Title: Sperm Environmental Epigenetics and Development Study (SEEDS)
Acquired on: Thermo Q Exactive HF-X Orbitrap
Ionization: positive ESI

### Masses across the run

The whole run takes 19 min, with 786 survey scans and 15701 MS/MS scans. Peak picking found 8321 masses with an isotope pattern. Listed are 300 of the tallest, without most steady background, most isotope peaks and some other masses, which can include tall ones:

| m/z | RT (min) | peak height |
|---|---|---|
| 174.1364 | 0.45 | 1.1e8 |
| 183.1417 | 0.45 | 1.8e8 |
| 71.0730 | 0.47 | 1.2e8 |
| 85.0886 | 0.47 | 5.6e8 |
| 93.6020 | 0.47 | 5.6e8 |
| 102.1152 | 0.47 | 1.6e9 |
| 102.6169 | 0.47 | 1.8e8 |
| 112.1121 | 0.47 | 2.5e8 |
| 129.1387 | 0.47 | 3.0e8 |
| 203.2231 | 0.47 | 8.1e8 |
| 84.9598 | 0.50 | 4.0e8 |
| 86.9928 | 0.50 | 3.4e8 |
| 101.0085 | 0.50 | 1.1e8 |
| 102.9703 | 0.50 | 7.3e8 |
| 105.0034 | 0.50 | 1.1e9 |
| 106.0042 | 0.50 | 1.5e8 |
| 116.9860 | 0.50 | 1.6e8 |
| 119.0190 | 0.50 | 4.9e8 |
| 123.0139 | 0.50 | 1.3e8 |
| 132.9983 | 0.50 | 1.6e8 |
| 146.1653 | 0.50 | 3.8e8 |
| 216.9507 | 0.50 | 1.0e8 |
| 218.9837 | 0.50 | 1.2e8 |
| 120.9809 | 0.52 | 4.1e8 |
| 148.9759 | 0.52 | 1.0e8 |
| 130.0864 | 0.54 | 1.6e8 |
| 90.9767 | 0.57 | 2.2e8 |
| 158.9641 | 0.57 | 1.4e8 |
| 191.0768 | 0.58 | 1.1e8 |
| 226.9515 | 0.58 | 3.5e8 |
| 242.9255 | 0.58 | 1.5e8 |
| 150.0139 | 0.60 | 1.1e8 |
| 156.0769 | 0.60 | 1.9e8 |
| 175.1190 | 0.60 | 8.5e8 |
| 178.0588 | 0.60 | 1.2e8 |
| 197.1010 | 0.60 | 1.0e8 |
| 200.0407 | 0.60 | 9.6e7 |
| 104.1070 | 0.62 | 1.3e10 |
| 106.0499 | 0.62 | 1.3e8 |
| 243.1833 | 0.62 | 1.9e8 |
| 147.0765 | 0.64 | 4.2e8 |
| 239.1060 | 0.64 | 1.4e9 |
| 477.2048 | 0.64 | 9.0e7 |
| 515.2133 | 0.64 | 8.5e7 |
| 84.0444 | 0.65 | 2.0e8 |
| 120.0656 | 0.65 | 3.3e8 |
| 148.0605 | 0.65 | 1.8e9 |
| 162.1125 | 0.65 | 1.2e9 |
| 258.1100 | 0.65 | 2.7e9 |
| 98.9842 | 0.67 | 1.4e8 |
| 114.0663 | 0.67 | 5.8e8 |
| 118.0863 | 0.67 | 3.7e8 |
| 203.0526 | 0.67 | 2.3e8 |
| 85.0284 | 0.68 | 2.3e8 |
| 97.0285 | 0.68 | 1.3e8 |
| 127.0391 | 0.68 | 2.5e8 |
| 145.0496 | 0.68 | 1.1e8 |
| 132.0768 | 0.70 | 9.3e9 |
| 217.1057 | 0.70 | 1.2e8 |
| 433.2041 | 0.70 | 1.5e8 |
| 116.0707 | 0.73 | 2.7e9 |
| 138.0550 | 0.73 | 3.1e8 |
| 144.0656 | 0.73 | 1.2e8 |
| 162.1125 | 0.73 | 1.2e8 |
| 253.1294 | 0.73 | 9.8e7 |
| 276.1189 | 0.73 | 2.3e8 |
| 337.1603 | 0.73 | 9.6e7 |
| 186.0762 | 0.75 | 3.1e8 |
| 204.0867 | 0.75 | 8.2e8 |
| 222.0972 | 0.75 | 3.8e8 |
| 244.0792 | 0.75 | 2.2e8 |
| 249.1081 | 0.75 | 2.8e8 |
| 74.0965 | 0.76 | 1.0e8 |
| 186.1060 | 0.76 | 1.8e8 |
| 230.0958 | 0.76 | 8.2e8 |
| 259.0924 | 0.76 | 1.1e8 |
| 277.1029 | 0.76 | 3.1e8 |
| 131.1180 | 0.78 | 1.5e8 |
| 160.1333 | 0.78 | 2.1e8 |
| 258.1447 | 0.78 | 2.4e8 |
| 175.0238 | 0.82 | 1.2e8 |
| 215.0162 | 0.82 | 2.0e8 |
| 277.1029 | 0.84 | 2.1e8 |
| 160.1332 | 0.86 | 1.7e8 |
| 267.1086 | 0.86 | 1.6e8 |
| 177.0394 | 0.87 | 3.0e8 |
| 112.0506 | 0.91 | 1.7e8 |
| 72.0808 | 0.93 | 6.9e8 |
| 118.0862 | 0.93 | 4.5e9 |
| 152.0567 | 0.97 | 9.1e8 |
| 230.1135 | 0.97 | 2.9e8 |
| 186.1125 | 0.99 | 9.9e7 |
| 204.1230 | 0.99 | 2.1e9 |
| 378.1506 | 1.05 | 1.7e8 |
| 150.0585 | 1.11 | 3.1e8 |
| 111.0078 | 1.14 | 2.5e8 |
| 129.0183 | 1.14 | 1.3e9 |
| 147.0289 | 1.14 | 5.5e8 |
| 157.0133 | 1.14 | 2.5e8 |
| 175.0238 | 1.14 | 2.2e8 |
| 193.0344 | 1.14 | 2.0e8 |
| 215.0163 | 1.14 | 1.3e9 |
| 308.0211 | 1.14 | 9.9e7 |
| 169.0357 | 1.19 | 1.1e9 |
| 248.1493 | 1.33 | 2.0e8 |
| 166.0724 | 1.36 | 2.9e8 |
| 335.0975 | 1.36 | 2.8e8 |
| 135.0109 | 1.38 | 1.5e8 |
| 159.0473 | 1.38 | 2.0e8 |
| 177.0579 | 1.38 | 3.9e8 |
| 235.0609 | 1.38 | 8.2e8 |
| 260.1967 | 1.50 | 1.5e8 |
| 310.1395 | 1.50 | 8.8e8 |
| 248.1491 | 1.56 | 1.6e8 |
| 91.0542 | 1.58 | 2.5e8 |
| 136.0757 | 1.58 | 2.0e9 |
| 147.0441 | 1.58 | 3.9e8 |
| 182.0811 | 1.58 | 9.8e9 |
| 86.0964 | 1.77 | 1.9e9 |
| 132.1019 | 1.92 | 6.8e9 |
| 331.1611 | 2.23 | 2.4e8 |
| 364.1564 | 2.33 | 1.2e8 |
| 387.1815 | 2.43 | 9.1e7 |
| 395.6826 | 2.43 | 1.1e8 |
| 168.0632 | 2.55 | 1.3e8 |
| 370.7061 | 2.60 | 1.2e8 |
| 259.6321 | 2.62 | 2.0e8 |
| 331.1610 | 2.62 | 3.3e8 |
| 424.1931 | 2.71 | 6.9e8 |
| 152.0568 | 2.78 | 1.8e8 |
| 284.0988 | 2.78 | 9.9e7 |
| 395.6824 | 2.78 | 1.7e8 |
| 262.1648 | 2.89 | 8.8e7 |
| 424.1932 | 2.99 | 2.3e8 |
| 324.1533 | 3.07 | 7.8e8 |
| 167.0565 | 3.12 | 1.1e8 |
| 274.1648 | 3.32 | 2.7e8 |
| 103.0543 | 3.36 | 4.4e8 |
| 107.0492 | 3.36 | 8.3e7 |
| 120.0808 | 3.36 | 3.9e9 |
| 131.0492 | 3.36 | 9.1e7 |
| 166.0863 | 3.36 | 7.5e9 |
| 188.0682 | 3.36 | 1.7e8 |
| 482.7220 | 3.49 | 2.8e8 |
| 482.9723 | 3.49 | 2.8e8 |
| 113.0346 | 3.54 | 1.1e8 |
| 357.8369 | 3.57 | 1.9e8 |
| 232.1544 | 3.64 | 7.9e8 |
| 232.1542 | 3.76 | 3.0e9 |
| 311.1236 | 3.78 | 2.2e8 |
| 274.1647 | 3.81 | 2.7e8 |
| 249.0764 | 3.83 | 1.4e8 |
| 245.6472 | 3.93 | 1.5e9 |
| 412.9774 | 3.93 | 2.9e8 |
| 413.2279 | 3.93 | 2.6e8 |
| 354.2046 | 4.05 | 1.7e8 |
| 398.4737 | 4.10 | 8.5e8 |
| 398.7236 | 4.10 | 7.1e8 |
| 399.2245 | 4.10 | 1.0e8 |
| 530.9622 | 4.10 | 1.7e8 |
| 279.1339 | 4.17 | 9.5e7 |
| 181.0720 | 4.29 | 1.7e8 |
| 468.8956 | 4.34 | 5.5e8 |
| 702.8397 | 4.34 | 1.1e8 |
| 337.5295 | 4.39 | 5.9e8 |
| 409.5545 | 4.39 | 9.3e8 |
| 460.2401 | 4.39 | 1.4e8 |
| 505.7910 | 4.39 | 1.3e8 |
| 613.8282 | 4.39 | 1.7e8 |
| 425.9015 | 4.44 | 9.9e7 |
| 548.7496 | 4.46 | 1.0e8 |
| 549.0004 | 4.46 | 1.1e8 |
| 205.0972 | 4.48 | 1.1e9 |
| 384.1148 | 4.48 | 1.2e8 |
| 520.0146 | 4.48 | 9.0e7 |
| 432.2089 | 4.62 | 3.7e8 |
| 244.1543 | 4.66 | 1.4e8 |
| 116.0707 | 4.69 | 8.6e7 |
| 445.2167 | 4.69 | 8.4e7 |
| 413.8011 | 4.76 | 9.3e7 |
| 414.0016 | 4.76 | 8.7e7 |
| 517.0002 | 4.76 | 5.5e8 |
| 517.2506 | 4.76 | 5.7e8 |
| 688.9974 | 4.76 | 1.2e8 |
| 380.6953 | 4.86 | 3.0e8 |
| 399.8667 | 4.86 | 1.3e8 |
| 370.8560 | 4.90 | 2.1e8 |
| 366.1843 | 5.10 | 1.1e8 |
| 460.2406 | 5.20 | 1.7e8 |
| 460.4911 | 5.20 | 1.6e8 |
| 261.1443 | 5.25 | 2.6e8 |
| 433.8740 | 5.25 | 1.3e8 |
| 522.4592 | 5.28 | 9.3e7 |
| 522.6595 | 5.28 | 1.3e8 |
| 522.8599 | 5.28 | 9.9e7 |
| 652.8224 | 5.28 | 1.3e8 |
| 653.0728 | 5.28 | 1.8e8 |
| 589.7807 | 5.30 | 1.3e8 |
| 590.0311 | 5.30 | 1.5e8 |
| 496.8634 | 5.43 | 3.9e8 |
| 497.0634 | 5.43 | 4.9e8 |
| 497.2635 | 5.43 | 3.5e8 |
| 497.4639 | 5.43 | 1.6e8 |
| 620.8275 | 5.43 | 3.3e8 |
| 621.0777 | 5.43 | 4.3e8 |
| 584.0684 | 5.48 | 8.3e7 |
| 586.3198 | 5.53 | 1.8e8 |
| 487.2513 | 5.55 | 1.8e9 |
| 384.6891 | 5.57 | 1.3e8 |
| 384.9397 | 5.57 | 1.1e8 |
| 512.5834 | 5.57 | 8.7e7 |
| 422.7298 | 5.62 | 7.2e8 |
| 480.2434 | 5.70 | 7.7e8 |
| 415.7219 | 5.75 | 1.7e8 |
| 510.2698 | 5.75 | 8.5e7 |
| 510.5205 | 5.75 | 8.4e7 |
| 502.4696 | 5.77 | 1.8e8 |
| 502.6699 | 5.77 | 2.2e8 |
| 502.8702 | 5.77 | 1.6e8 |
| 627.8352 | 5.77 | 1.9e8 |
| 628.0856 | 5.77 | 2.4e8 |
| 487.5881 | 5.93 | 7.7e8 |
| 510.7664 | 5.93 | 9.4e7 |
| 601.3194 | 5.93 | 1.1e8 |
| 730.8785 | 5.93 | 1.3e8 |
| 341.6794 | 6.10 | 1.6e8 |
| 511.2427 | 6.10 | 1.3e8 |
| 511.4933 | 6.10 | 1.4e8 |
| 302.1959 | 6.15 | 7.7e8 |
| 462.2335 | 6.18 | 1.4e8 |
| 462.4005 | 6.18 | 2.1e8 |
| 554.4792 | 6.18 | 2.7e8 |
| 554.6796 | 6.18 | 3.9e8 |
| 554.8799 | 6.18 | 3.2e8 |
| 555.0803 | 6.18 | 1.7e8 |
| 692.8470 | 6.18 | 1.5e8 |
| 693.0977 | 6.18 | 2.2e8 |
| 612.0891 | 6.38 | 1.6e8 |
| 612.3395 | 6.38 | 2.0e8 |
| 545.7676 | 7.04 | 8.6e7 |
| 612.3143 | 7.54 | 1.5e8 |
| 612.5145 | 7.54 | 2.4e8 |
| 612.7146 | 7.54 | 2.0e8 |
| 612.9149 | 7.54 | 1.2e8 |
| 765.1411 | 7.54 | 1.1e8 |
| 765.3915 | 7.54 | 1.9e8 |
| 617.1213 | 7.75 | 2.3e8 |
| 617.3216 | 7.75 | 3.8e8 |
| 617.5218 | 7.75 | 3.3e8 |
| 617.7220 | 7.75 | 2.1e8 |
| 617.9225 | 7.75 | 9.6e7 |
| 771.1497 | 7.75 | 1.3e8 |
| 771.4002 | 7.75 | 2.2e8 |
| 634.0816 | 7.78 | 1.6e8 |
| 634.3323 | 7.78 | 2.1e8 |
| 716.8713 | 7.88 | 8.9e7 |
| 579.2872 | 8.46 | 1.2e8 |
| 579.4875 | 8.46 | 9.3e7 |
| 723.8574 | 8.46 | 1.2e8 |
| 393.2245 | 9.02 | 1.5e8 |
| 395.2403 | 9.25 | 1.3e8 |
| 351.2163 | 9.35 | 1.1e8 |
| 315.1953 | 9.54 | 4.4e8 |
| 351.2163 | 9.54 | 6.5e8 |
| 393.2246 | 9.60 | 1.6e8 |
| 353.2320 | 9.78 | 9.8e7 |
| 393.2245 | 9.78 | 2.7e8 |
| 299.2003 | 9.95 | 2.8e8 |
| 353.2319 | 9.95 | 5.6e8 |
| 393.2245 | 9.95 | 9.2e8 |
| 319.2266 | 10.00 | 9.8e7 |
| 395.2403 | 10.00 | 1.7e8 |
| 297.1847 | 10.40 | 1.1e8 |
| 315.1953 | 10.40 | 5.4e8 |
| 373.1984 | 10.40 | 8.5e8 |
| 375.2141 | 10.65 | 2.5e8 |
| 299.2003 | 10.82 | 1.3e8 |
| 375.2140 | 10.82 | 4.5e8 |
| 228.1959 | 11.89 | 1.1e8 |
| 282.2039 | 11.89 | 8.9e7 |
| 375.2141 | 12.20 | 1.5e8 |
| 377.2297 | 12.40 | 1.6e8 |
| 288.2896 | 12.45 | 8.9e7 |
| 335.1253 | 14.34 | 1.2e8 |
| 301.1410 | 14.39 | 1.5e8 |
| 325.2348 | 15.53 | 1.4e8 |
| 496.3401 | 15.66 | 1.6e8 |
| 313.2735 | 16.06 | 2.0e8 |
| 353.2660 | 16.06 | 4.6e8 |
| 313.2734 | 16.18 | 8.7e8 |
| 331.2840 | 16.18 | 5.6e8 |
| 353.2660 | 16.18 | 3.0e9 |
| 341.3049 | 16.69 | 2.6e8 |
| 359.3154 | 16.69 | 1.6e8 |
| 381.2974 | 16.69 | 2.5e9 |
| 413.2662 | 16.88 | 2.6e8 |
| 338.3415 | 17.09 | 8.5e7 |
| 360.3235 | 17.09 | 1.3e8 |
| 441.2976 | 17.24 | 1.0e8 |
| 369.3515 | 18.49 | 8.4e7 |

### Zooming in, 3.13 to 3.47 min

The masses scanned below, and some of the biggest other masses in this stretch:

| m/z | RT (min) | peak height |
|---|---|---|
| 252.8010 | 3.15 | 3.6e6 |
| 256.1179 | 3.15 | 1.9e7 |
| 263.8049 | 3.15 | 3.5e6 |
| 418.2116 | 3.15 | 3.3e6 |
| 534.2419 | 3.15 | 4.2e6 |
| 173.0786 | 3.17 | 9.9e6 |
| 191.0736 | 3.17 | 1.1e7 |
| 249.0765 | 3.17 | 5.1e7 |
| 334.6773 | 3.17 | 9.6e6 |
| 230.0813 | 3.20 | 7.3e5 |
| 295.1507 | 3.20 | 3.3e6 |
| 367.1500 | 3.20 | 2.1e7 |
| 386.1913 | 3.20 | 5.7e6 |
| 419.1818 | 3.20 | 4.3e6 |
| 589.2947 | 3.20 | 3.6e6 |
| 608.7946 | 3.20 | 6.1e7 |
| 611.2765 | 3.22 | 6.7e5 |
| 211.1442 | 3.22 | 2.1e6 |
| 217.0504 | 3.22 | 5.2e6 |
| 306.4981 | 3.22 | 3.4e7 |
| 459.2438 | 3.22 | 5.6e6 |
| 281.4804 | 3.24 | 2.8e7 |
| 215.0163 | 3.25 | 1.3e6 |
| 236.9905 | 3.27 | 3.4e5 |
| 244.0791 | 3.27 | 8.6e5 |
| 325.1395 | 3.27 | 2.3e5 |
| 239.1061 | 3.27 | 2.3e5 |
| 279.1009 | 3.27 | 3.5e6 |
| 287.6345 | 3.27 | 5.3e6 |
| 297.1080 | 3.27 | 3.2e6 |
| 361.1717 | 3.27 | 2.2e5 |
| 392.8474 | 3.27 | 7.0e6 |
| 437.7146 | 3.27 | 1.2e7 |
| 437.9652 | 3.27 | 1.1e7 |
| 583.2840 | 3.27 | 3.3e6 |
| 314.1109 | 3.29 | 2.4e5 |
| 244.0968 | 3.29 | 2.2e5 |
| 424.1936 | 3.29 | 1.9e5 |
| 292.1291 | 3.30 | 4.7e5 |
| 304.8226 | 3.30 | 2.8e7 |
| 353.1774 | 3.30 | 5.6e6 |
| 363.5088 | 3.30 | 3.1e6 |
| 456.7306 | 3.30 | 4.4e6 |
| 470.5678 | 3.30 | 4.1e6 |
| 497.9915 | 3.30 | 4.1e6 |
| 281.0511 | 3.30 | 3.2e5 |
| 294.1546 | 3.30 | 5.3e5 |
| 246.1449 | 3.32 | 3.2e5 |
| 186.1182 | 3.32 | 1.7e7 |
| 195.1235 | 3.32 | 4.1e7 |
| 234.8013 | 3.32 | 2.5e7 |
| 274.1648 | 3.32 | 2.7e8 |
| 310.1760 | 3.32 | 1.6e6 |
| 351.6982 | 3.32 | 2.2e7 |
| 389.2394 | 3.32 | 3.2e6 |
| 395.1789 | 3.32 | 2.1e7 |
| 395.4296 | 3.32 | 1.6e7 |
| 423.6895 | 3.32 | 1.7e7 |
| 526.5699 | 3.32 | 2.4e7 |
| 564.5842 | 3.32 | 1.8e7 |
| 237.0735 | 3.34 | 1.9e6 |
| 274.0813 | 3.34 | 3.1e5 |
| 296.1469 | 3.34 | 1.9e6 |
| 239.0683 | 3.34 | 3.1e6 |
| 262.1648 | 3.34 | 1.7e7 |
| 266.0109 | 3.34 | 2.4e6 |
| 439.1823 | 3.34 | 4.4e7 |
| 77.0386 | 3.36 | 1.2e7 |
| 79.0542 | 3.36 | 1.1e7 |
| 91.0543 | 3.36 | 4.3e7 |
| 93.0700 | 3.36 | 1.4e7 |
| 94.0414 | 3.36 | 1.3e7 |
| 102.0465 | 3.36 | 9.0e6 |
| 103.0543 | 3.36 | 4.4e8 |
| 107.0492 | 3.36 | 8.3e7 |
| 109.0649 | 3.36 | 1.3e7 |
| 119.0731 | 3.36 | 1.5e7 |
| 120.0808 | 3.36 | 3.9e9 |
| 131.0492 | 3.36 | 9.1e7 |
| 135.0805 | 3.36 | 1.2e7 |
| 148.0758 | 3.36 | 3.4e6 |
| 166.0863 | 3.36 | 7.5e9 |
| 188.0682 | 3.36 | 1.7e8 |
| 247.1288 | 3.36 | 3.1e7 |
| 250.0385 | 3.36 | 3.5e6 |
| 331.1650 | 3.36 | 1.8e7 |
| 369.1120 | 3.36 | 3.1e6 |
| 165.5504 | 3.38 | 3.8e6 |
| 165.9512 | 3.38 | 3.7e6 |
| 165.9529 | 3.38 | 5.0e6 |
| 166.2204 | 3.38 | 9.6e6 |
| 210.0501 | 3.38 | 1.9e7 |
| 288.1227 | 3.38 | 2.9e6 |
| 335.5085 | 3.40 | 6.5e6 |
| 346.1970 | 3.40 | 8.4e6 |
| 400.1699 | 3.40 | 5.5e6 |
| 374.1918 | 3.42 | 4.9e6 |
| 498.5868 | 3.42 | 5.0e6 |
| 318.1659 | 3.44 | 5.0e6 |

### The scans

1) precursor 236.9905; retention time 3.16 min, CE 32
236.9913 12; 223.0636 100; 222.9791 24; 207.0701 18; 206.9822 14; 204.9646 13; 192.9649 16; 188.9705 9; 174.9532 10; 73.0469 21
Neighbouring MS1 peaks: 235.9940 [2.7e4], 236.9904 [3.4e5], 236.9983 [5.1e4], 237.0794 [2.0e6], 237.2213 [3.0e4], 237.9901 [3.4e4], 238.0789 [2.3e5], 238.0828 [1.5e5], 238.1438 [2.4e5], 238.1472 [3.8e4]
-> Reads as siloxane background ion. The spectrum may be mixed.

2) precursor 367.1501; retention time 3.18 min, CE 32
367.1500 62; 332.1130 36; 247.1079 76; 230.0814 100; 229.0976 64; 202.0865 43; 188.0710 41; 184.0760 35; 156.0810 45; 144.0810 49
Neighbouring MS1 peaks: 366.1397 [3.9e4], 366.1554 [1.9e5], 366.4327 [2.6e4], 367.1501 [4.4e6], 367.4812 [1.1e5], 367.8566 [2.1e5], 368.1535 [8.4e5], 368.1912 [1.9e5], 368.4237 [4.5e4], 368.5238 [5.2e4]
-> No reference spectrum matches. Candidate ion formulas, none certain: C17H23N2O7+, score 0.94. The first would be C17H22N2O7 as [M+H]+. Assuming C17H23N2O7+: fragments: 332.1130 C17H18NO6+, 247.1079 C13H15N2O3+, 230.0814 C13H12NO3+, 229.0976 C13H13N2O2+, 202.0865 C12H12NO2+, 188.0710 C11H10NO2+, 184.0760 C12H10NO+, 156.0810 C11H10N+, 144.0810 C10H10N+. Neutral losses: H2O + NH3 to 332.1130.

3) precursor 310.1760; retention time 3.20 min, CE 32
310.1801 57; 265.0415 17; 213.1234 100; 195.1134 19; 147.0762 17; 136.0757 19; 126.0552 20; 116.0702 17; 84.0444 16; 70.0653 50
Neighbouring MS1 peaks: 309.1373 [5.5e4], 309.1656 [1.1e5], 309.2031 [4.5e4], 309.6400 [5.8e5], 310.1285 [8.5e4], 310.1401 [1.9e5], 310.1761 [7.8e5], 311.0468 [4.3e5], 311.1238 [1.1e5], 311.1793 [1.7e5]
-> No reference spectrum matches. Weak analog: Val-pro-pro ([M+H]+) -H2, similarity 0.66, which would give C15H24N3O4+. Candidate ion formulas, none certain: C15H24N3O4+, score 0.68. The first would be C15H23N3O4 as [M+H]+. Assuming C15H24N3O4+: assigned ions: 213.1234 C10H17N2O3+, 195.1134 C10H15N2O2+, 147.0762 C5H11N2O3+, 136.0757 C8H10NO+, 126.0552 C6H8NO2+, 116.0702 C5H10NO2+, 84.0444 C4H6NO+, 70.0653 C4H8N+. The spectrum may be mixed.

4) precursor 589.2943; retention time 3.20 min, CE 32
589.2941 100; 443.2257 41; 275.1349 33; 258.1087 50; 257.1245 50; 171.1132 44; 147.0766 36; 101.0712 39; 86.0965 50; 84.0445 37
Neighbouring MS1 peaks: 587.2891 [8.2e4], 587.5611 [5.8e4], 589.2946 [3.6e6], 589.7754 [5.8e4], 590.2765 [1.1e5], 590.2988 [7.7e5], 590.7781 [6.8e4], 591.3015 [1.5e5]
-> C23H41N8O10+; most likely C23H40N8O10 as [M+H]+. No structure assigned.
Peaks:
  84.0445: C4H6NO+
  86.0965: C5H12N+
  101.0712: C4H9N2O+
  147.0766: C5H11N2O3+
  171.1132: C8H15N2O2+
  257.1245: C10H17N4O4+
  258.1087: C10H16N3O5+
  275.1349: C10H19N4O5+
  443.2257: C18H31N6O7+
  589.2941: C23H41N8O10+ precursor

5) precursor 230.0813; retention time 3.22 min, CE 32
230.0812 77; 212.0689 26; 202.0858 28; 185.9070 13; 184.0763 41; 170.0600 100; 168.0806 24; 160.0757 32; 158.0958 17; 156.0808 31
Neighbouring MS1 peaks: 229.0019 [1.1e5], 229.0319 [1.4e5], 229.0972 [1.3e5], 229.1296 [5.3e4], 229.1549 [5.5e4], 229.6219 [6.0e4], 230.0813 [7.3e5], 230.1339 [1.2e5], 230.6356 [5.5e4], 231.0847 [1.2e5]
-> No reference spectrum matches. Candidate ion formulas, none certain: C13H12NO3+, score 0.97. The first would be C13H11NO3 as [M+H]+. Assuming C13H12NO3+: fragments: 202.0858 C12H12NO2+, 184.0763 C12H10NO+, 170.0600 C11H8NO+, 168.0806 C12H10N+, 160.0757 C10H10NO+, 158.0958 C11H12N+, 156.0808 C11H10N+. Neutral losses: CO to 202.0858, CH2O2 to 184.0763, C2H4O2 to 170.0600, C2H2O3 to 156.0808.

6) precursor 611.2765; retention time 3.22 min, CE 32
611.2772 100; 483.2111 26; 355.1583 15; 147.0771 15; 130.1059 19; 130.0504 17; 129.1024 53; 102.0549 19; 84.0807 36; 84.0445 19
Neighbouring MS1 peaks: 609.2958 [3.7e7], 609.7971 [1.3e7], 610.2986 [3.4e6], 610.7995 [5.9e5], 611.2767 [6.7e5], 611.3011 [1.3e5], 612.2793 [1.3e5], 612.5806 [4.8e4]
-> Best ion formula, uncertain: C23H40N8NaO10+. The spectrum may be mixed.
Peaks:
  84.0445: C4H6NO+
  84.0807: C5H10N+
  102.0549: C4H8NO2+
  129.1024: C6H13N2O+
  130.0504: C5H8NO3+
  147.0771: C5H11N2O3+
  483.2111: C22H27N8O5+
  611.2772: C23H40N8NaO10+ precursor

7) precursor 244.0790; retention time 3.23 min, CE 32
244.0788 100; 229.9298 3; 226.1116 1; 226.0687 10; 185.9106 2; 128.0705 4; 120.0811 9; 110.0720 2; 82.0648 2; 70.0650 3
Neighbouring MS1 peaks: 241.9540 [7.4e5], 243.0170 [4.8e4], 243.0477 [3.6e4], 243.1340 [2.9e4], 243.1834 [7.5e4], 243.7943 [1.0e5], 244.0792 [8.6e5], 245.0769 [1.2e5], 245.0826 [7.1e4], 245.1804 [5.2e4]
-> Best ion formula, uncertain: C8H15NNaO6+.
Peaks:
  70.0650: C4H8N+
  82.0648: C5H8N+
  128.0705: C6H10NO2+
  226.0687: C8H13NNaO5+
  244.0788: C8H15NNaO6+ precursor

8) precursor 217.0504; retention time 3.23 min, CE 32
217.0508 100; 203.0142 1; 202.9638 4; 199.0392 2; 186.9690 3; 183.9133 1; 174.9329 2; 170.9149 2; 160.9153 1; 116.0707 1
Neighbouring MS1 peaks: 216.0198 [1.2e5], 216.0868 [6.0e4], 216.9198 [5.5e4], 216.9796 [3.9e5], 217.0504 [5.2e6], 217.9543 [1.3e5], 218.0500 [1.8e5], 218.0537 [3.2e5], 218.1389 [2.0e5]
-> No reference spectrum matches. Formula: undetermined. Neutral losses: H2O to 199.0392.

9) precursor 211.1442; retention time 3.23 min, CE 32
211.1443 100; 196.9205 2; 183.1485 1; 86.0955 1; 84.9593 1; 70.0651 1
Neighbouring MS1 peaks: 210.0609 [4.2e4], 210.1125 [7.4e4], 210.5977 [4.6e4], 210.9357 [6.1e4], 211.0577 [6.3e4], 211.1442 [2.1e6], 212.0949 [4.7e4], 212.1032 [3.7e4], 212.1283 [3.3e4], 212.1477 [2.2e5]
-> Ion formula C11H19N2O2+; adduct and structure open.

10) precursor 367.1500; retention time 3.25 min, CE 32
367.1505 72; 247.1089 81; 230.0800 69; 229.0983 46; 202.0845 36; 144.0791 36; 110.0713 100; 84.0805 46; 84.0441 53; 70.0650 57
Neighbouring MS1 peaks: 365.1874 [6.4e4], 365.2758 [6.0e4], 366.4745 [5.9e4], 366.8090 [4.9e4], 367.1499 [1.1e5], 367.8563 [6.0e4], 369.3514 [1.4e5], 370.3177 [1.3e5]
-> Ion formula C17H23N2O7+; adduct and structure open. This scan alone may not settle the call. The spectrum may be mixed.
Peaks:
  70.0650: C4H8N+
  84.0441: C4H6NO+
  84.0805: C5H10N+
  229.0983: C13H13N2O2+
  247.1089: C13H15N2O3+
  367.1505: C17H23N2O7+ precursor

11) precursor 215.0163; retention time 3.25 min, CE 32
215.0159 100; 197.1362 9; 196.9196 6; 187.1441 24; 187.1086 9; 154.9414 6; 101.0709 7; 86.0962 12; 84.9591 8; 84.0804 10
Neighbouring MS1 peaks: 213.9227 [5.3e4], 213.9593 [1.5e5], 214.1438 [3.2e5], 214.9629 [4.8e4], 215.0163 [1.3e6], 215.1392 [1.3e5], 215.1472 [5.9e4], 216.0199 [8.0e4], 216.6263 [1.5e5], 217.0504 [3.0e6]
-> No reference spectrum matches. Formula: undetermined.

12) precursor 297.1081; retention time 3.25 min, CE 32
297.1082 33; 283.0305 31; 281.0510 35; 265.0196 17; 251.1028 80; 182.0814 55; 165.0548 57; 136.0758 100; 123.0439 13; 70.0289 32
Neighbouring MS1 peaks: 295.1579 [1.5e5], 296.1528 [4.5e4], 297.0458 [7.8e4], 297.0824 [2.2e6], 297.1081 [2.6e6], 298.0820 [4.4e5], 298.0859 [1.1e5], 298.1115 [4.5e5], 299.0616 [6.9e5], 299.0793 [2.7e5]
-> [M+H]+ of C13H16N2O6; best candidate, uncertain: NC(CC(=O)NC(Cc1ccc(O)cc1)C(=O)O)C(=O)O.
Ranked candidates for C13H16N2O6 [M+H]+:
  NC(CC(=O)NC(Cc1ccc(O)cc1)C(=O)O)C(=O)O 59%
  Aspartyltyrosine, NC(CC(=O)O)C(=O)NC(Cc1ccc(O)cc1)C(=O)O 9%
  something else 32%
Peaks:
  70.0289: C3H4NO+
  123.0439: C7H7O2+
  136.0758: C8H10NO+
  165.0548: C9H9O3+
  182.0814: C9H12NO3+
  251.1028: C12H15N2O4+
  297.1082: C13H17N2O6+ precursor

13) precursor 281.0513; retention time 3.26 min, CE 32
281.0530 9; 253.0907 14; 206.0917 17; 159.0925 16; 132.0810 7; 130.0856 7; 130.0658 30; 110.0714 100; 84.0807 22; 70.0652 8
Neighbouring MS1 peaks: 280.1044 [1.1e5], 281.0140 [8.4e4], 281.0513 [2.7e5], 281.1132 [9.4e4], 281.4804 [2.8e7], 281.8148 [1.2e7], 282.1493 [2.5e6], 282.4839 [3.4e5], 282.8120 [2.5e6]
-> Reads as siloxane background ion. This scan alone may not settle the call. The spectrum may be mixed.

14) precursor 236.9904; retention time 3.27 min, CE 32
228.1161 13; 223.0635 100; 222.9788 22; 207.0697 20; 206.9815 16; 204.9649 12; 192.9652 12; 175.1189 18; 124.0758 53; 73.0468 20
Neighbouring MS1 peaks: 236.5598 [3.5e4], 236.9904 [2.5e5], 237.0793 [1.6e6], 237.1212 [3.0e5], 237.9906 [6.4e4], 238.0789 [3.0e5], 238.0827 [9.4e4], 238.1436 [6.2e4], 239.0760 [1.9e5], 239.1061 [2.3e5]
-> Reads as siloxane background ion. The spectrum may be mixed.

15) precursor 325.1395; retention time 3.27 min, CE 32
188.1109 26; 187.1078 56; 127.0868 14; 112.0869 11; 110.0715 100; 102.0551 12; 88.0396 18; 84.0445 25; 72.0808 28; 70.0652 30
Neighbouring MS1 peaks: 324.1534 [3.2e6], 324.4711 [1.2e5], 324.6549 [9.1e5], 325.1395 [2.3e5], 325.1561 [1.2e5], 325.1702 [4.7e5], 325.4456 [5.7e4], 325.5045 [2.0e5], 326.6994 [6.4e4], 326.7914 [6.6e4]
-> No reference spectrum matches. Formula: undetermined. By mass alone: 127.0868 C6H11N2O+, 112.0869 C5H10N3+, 110.0715 C5H8N3+, 102.0551 C4H8NO2+, 88.0396 C3H6NO2+, 84.0445 C4H6NO+, 72.0808 C4H10N+, 70.0652 C4H8N+. Often a marker: 110.0715 (histidine immonium), 84.0445 (glutamate or glutamine fragment), 70.0652 (proline immonium); isomers are possible. The spectrum may be mixed.

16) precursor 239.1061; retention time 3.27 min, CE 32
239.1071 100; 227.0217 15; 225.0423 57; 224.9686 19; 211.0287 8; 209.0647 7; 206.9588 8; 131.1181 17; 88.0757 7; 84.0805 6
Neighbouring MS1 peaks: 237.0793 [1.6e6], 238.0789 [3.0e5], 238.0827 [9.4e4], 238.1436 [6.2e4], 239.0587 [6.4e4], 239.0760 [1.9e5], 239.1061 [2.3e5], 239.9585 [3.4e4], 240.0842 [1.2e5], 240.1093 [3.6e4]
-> Best ion formula, uncertain: C8H19N2O4S+. The spectrum may be mixed.

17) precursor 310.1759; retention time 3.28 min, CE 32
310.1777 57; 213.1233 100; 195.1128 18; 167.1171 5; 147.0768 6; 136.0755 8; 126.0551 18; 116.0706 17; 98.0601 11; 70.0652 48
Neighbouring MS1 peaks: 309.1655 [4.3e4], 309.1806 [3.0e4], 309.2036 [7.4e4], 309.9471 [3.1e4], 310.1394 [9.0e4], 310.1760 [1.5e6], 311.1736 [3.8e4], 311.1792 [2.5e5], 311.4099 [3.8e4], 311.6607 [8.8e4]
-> Likely Pro-Pro-Pro, O=C(O)C1CCCN1C(=O)C1CCCN1C(=O)C1CCCN1 or a close isomer (C15H23N3O4, [M+H]+).
Peaks:
  70.0652: C4H8N+
  98.0601: C5H8NO+
  116.0706: C5H10NO2+
  126.0551: C6H8NO2+
  136.0755: C8H10NO+
  147.0768: C5H11N2O3+
  167.1171: C9H15N2O+
  195.1128: C10H15N2O2+
  213.1233: C10H17N2O3+
  310.1777: C15H24N3O4+ precursor

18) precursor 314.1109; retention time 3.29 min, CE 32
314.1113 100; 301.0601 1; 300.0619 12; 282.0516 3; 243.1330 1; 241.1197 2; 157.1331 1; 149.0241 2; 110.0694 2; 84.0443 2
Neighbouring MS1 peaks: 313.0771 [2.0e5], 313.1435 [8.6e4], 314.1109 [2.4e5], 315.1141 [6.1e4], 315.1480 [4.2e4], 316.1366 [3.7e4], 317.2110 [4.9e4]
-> Best ion formula, uncertain: C14H17N3NaO4+. Another ion of the same compound would help confirm this.

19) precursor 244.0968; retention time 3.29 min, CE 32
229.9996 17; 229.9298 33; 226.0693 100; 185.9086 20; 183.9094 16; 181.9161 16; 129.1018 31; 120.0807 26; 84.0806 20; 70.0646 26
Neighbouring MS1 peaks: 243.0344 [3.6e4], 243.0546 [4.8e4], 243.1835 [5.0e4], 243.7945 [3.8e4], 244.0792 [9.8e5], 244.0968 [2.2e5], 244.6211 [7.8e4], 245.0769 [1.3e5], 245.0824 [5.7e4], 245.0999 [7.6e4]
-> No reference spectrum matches. Formula: undetermined. By mass alone: 120.0807 C8H10N+, 70.0646 C4H8N+. Often a marker: 120.0807 (phenylalanine immonium), 70.0646 (proline immonium); isomers are possible. The spectrum may be mixed.

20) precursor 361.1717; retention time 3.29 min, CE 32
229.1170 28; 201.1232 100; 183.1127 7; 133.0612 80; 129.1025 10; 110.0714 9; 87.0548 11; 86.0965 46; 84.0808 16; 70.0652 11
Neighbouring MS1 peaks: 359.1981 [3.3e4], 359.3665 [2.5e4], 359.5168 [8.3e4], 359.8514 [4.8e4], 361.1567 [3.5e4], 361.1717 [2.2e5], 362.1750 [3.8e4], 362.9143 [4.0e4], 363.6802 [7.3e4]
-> C14H25N4O7+; most likely C14H24N4O7 as [M+H]+. No structure assigned. Class: Polypeptides.
Ranked candidates for C14H24N4O7 [M+H]+:
  Asp-Leu-Asn, CC(C)CC(NC(=O)C(N)CC(=O)O)C(=O)NC(CC(N)=O)C(=O)O 15%
  something else 85%
Peaks:
  70.0652: C4H8N+
  84.0808: C5H10N+
  86.0965: C5H12N+
  87.0548: C3H7N2O+
  110.0714: C5H8N3+
  129.1025: C6H13N2O+
  133.0612: C4H9N2O3+
  183.1127: C9H15N2O2+
  201.1232: C9H17N2O3+

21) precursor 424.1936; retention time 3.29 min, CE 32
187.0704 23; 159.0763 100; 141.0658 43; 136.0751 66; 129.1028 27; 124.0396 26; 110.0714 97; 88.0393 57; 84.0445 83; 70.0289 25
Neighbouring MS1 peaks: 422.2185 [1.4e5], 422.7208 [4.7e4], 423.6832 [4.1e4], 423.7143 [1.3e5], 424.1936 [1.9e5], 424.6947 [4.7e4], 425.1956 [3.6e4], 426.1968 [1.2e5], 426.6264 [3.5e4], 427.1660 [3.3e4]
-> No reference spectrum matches. Candidate ion formulas, none certain: C17H26N7O6+, score 0.09. By mass alone: 159.0763 C6H11N2O3+, 141.0658 C6H9N2O2+, 129.1028 C6H13N2O+, 124.0396 C6H6NO2+, 110.0714 C5H8N3+, 88.0393 C3H6NO2+, 84.0445 C4H6NO+, 70.0289 C3H4NO+. Often a marker: 110.0714 (histidine immonium), 84.0445 (glutamate or glutamine fragment); isomers are possible. The spectrum may be mixed.

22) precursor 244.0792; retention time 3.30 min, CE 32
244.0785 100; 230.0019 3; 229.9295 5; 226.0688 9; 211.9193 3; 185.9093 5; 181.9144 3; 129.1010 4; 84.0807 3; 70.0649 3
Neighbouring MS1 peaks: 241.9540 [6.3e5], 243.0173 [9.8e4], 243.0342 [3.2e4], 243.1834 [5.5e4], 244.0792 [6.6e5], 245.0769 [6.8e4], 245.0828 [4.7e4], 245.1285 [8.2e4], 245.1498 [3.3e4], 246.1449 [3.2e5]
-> [M+Na]+ of C8H15NO6; a weak lead is N-acetylglucosamine, CC(=O)NC1C(O)OC(CO)C(O)C1O or something close to it.

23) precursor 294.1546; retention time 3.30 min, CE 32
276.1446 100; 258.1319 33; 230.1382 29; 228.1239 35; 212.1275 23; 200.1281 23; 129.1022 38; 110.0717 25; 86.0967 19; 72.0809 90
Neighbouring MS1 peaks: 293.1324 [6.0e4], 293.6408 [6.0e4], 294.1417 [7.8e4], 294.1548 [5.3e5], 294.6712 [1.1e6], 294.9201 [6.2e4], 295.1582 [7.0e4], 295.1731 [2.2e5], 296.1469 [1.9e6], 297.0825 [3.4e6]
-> C12H24NO7+; most likely C12H23NO7 as [M+H]+. No structure assigned. The spectrum may be mixed.
Peaks:
  72.0809: C4H10N+
  86.0967: C5H12N+
  200.1281: C10H18NO3+
  212.1275: C11H18NO3+
  228.1239: C11H18NO4+
  230.1382: C11H20NO4+
  276.1446: C12H22NO6+

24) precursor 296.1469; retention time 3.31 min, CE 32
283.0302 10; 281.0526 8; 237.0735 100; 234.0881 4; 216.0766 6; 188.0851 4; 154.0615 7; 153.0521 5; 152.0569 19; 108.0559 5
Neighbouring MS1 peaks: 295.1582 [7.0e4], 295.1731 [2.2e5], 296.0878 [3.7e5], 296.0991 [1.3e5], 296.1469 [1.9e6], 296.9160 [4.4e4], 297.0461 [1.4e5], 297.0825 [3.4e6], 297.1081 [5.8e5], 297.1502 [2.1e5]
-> Tentatively the lipid CAR 6:1;O (C13H23NO5, [M+Na]+). Another ion of the same compound would help confirm this.
Peaks:
  153.0521: C6H10NaO3+
  237.0735: C10H14NaO5+

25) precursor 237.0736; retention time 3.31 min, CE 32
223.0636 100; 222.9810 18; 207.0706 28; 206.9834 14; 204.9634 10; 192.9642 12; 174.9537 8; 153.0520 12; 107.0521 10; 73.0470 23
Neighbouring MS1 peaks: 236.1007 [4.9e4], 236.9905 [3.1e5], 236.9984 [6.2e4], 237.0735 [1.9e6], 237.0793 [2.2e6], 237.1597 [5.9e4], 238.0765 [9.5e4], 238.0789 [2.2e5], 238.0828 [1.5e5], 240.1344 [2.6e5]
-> Reads as siloxane background ion. The spectrum may be mixed.

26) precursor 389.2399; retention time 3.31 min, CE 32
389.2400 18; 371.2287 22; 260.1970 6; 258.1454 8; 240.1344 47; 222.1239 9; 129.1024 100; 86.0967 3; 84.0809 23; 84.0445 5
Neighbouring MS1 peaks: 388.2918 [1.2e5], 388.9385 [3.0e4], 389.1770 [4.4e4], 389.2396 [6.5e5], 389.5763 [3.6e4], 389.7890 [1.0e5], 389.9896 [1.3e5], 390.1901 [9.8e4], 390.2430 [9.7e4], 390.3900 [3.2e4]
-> [M+H]+ of C17H32N4O6; a weak lead is Glu-Lys-Leu, CC(C)CC(NC(=O)C(CCCCN)NC(=O)C(N)CCC(=O)O)C(=O)O or something close to it.
Ranked candidates for C17H32N4O6 [M+H]+:
  Glu-Lys-Leu, CC(C)CC(NC(=O)C(CCCCN)NC(=O)C(N)CCC(=O)O)C(=O)O 8%
  Glu-Lys-Ile, CCC(C)C(NC(=O)C(CCCCN)NC(=O)C(N)CCC(=O)O)C(=O)O 5%
  something else 87%
Peaks:
  84.0445: C4H6NO+
  84.0809: C5H10N+
  129.1024: C6H13N2O+
  240.1344: C11H18N3O3+
  258.1454: C11H20N3O4+
  260.1970: C12H26N3O3+
  371.2287: C17H31N4O5+
  389.2400: C17H33N4O6+ precursor

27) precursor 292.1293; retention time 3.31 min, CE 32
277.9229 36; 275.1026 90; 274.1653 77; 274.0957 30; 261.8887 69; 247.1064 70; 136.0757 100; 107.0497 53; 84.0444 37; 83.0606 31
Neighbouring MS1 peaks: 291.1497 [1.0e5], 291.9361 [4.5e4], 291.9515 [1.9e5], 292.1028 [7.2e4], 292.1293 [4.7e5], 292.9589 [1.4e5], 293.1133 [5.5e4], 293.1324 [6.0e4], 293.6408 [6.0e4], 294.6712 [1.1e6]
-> Best ion formula, uncertain: C14H18N3O4+.

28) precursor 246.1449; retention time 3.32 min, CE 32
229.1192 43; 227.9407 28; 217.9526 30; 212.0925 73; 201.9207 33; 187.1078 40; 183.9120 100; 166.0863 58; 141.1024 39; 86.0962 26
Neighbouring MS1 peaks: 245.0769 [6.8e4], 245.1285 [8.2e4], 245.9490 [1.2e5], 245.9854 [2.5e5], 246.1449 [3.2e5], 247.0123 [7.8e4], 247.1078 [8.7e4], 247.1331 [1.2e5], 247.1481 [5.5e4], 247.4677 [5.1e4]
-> C10H20N3O4+; most likely C10H19N3O4 as [M+H]+. No structure assigned. Much of the strong signal is not assigned to this ion. The spectrum may be mixed.

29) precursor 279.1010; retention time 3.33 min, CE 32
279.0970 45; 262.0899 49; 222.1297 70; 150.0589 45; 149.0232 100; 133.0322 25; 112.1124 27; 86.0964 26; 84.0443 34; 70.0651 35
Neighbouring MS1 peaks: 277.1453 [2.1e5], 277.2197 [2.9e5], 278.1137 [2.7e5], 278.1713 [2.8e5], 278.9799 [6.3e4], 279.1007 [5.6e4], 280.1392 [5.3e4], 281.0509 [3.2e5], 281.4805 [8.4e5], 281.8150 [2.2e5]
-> [M+H]+ of C10H18N2O5S; a weak lead is gamma-Glutamylmethionine, CSCCC(NC(=O)CCC(N)C(=O)O)C(=O)O or something close to it. The spectrum may be mixed.
Ranked candidates for C10H18N2O5S [M+H]+:
  gamma-Glutamylmethionine, CSCCC(NC(=O)CCC(N)C(=O)O)C(=O)O 31%
  Glu-Met, CSCCC(NC(=O)C(N)CCC(=O)O)C(=O)O 6%
  something else 63%
Peaks:
  70.0651: C4H8N+
  84.0443: C4H6NO+
  86.0964: C5H12N+
  112.1124: C7H14N+
  133.0322: C5H9O2S+
  149.0232: C8H5O3+
  150.0589: C5H12NO2S+

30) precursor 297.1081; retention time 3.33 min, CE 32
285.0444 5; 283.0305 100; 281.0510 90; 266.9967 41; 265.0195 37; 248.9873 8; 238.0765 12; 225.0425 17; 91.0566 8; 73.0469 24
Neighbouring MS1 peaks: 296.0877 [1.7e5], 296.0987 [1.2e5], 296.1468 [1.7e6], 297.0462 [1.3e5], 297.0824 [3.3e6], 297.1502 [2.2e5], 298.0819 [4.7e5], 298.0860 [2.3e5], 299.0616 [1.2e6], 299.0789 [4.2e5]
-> Reads as siloxane background ion. The spectrum may be mixed.

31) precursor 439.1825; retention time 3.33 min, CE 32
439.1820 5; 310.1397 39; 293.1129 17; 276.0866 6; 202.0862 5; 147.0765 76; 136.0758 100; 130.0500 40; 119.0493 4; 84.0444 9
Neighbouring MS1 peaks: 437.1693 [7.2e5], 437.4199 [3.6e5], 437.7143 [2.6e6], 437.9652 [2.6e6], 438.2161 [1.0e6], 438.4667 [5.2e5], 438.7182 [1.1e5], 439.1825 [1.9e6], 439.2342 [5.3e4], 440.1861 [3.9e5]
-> C19H27N4O8+; most likely C19H26N4O8 as [M+H]+. No structure assigned.
Ranked candidates for C19H26N4O8 [M+H]+:
  NC(=O)CCC(NC(=O)C(Cc1ccc(O)cc1)NC(=O)CCC(N)C(=O)O)C(=O)O (in silico) 22%
  something else 78%
Peaks:
  84.0444: C4H6NO+
  119.0493: C8H7O+
  130.0500: C5H8NO3+
  136.0758: C8H10NO+
  147.0765: C5H11N2O3+
  202.0862: C12H12NO2+
  276.0866: C14H14NO5+
  293.1129: C14H17N2O5+
  310.1397: C14H20N3O5+
  439.1820: C19H27N4O8+ precursor

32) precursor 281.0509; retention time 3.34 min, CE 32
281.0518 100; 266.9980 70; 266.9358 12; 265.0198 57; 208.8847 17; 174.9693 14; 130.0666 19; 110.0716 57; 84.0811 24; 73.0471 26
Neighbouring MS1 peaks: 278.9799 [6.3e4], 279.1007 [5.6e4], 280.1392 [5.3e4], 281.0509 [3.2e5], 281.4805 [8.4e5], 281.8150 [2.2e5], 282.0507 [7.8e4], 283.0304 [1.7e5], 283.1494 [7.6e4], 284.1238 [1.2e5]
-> Reads as siloxane background ion. The spectrum may be mixed.

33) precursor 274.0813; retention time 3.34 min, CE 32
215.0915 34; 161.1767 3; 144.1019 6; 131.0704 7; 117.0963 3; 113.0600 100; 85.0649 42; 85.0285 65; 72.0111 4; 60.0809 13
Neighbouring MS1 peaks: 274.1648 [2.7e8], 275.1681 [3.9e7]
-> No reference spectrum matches. Candidate ion formulas, none certain: C13H12N3O4+, score 0.10; C9H18NNaO5P+, score 0.09. By mass alone: 131.0704 C6H11O3+, 113.0600 C6H9O2+, 85.0649 C5H9O+, 85.0285 C4H5O2+, 60.0809 C3H10N+. Often a marker: 85.0285 (the acylcarnitine marker); isomers are possible. The spectrum may be mixed.

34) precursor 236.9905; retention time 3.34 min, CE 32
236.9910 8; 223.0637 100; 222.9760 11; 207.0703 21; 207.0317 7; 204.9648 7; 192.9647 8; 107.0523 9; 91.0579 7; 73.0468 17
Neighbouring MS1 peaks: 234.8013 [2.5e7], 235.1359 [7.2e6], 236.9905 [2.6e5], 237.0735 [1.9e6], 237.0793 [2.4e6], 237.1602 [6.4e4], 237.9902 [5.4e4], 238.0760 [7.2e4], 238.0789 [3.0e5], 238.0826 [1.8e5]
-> Reads as siloxane background ion. The spectrum may be mixed.

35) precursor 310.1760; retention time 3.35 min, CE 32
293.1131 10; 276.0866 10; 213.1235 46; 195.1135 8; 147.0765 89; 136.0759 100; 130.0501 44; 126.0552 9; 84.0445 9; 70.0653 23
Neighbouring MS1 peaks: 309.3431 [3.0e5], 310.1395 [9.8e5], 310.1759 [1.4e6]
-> Ion formula C15H24N3O4+; adduct and structure open. This scan alone may not settle the call.
Peaks:
  70.0653: C4H8N+
  84.0445: C4H6NO+
  126.0552: C6H8NO2+
  130.0501: C5H8NO3+
  136.0759: C8H10NO+
  147.0765: C5H11N2O3+
  195.1135: C10H15N2O2+
  213.1235: C10H17N2O3+

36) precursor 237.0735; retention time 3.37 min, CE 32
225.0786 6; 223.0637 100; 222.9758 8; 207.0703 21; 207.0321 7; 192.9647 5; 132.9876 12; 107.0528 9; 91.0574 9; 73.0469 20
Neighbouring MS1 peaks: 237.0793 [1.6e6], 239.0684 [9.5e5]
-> Reads as siloxane background ion.

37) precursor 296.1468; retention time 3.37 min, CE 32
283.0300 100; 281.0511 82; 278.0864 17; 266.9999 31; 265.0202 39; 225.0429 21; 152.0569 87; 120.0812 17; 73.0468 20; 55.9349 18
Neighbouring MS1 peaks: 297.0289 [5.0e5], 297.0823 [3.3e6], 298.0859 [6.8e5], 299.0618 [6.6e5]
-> Ion formula C13H23NNaO5+; adduct and structure open. Another ion of the same compound would help confirm this. Much of the strong signal is not assigned to this ion.

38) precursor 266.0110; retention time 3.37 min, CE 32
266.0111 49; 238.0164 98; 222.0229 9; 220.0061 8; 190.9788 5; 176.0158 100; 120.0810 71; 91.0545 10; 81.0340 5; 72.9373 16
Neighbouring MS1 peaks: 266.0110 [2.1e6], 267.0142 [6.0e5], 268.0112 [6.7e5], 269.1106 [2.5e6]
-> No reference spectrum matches. Formula: undetermined. Neutral losses: CO to 238.0164. By mass alone: 91.0545 C7H7+.

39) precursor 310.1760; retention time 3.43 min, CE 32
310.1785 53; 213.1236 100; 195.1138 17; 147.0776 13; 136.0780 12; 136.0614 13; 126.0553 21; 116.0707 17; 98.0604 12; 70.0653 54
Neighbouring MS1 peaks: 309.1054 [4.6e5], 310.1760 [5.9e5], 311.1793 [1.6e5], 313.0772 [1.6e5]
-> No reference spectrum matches. Candidate ion formulas, none certain: C15H24N3O4+, score 0.62. The first would be C15H23N3O4 as [M+H]+. Assuming C15H24N3O4+: fragments: 213.1236 C10H17N2O3+, 195.1138 C10H15N2O2+, 136.0614 C4H10NO4+, 126.0553 C6H8NO2+, 116.0707 C5H10NO2+, 98.0604 C5H8NO+, 70.0653 C4H8N+.

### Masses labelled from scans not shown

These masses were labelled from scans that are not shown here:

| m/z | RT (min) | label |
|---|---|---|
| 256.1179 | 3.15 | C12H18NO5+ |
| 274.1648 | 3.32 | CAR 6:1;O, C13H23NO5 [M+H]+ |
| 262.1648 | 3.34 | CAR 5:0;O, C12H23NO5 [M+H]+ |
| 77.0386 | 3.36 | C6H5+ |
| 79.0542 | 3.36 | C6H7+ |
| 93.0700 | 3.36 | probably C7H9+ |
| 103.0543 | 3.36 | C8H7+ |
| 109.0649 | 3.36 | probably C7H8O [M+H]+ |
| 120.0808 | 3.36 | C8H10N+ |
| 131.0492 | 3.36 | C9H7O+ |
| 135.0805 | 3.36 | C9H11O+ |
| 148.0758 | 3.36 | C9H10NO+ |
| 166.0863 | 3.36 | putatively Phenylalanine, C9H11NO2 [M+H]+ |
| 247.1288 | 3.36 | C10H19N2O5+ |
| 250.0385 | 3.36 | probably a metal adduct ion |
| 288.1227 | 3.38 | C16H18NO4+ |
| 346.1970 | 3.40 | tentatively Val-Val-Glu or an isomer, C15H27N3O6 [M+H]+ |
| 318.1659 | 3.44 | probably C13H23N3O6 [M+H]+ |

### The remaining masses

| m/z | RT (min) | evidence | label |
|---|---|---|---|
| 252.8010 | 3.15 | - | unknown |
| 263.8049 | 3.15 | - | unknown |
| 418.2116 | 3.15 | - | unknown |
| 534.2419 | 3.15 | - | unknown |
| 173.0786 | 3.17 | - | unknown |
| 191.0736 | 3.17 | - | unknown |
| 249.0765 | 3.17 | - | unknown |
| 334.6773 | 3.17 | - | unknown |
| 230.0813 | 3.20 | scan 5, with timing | probably an in-source fragment of the molecule that gives 367.1500 (C17H23N2O7+) |
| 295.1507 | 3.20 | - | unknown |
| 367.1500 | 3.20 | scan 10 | probably C17H23N2O7+ (the spectrum may be mixed) |
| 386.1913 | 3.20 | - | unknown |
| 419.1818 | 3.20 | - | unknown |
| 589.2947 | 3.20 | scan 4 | probably C23H40N8O10 [M+H]+ |
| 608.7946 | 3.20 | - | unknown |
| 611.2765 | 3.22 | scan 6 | tentatively C23H40N8NaO10+ (the spectrum may be mixed) |
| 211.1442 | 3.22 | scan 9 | probably C11H19N2O2+ |
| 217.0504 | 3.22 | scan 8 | unknown |
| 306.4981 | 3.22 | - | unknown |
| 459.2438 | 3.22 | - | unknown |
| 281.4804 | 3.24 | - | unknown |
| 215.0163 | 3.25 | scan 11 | unknown |
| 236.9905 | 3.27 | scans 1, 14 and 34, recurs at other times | probably a siloxane background ion (perhaps background, or a peak's tail) |
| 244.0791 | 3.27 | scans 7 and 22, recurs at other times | tentatively N-acetylglucosamine or an isomer, C8H15NO6 [M+Na]+ (perhaps background, or a peak's tail) |
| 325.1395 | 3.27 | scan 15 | unknown |
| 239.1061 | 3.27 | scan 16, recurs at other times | tentatively C8H19N2O4S+ (the spectrum may be mixed) (perhaps background, or a peak's tail) |
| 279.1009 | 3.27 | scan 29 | tentatively gamma-Glutamylmethionine or an isomer, C10H18N2O5S [M+H]+ (the spectrum may be mixed) |
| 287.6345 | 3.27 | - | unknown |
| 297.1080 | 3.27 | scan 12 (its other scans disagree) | tentatively NC(CC(=O)NC(Cc1ccc(O)cc1)C(=O)O)C(=O)O, C13H16N2O6 [M+H]+ |
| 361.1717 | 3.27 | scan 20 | probably C14H24N4O7 [M+H]+ |
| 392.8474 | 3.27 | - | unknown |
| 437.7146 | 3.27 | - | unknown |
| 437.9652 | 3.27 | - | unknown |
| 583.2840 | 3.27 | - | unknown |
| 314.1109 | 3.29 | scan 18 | tentatively C14H17N3NaO4+ |
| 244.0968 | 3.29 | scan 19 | unknown |
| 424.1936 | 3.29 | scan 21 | unknown |
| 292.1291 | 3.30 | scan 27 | tentatively C14H18N3O4+ |
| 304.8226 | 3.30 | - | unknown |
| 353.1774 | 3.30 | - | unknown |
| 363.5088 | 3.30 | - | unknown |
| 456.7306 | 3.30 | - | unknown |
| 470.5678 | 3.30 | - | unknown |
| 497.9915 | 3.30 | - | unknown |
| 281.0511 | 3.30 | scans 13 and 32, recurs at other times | probably a siloxane background ion (perhaps background, or a peak's tail) |
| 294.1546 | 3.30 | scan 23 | probably C12H23NO7 [M+H]+ (the spectrum may be mixed) |
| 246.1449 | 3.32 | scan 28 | probably C10H19N3O4 [M+H]+ (the spectrum may be mixed) |
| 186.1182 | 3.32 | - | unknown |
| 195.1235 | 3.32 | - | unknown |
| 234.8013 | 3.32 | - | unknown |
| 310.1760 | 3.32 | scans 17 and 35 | likely Pro-Pro-Pro or an isomer, C15H23N3O4 [M+H]+ |
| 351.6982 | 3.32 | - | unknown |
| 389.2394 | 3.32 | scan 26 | tentatively Glu-Lys-Leu or an isomer, C17H32N4O6 [M+H]+ |
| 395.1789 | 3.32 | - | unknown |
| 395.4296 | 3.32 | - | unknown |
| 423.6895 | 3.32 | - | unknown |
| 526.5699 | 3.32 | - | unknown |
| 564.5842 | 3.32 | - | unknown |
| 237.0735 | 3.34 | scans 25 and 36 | probably a siloxane background ion |
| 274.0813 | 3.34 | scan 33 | unknown |
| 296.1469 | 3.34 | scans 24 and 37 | tentatively CAR 6:1;O, C13H23NO5 [M+Na]+ |
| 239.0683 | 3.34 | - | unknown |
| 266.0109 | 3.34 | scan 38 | unknown |
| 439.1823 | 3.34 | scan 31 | probably C19H26N4O8 [M+H]+ |
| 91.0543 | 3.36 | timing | probably [M+H-H2O]+ of the molecule that gives 109.0649 (C7H8O) |
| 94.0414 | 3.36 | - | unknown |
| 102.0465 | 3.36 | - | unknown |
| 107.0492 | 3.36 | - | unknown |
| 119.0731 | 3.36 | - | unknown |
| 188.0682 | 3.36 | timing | probably [M+Na]+ of the molecule that gives 166.0863 (putatively Phenylalanine) |
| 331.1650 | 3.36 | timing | probably [2M+H]+ of the molecule that gives 166.0863 (putatively Phenylalanine) |
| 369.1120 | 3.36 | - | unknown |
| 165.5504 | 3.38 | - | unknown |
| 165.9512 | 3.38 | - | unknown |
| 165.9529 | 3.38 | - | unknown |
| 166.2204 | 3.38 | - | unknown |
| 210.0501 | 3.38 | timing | probably [M+2Na-H]+ of the molecule that gives 166.0863 (putatively Phenylalanine) |
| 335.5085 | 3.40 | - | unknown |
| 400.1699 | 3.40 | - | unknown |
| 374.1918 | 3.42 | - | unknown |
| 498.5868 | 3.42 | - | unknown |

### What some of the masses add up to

- At 3.36 min, 4 masses probably come from one molecule, putatively Phenylalanine (C9H11NO2): 166.0863 [M+H]+, 188.0682 [M+Na]+, 210.0501 [M+2Na-H]+ and 331.1650 [2M+H]+.
- At 3.36 min, 2 masses probably come from one molecule, C7H8O: 109.0649 [M+H]+ and 91.0543 [M+H-H2O]+.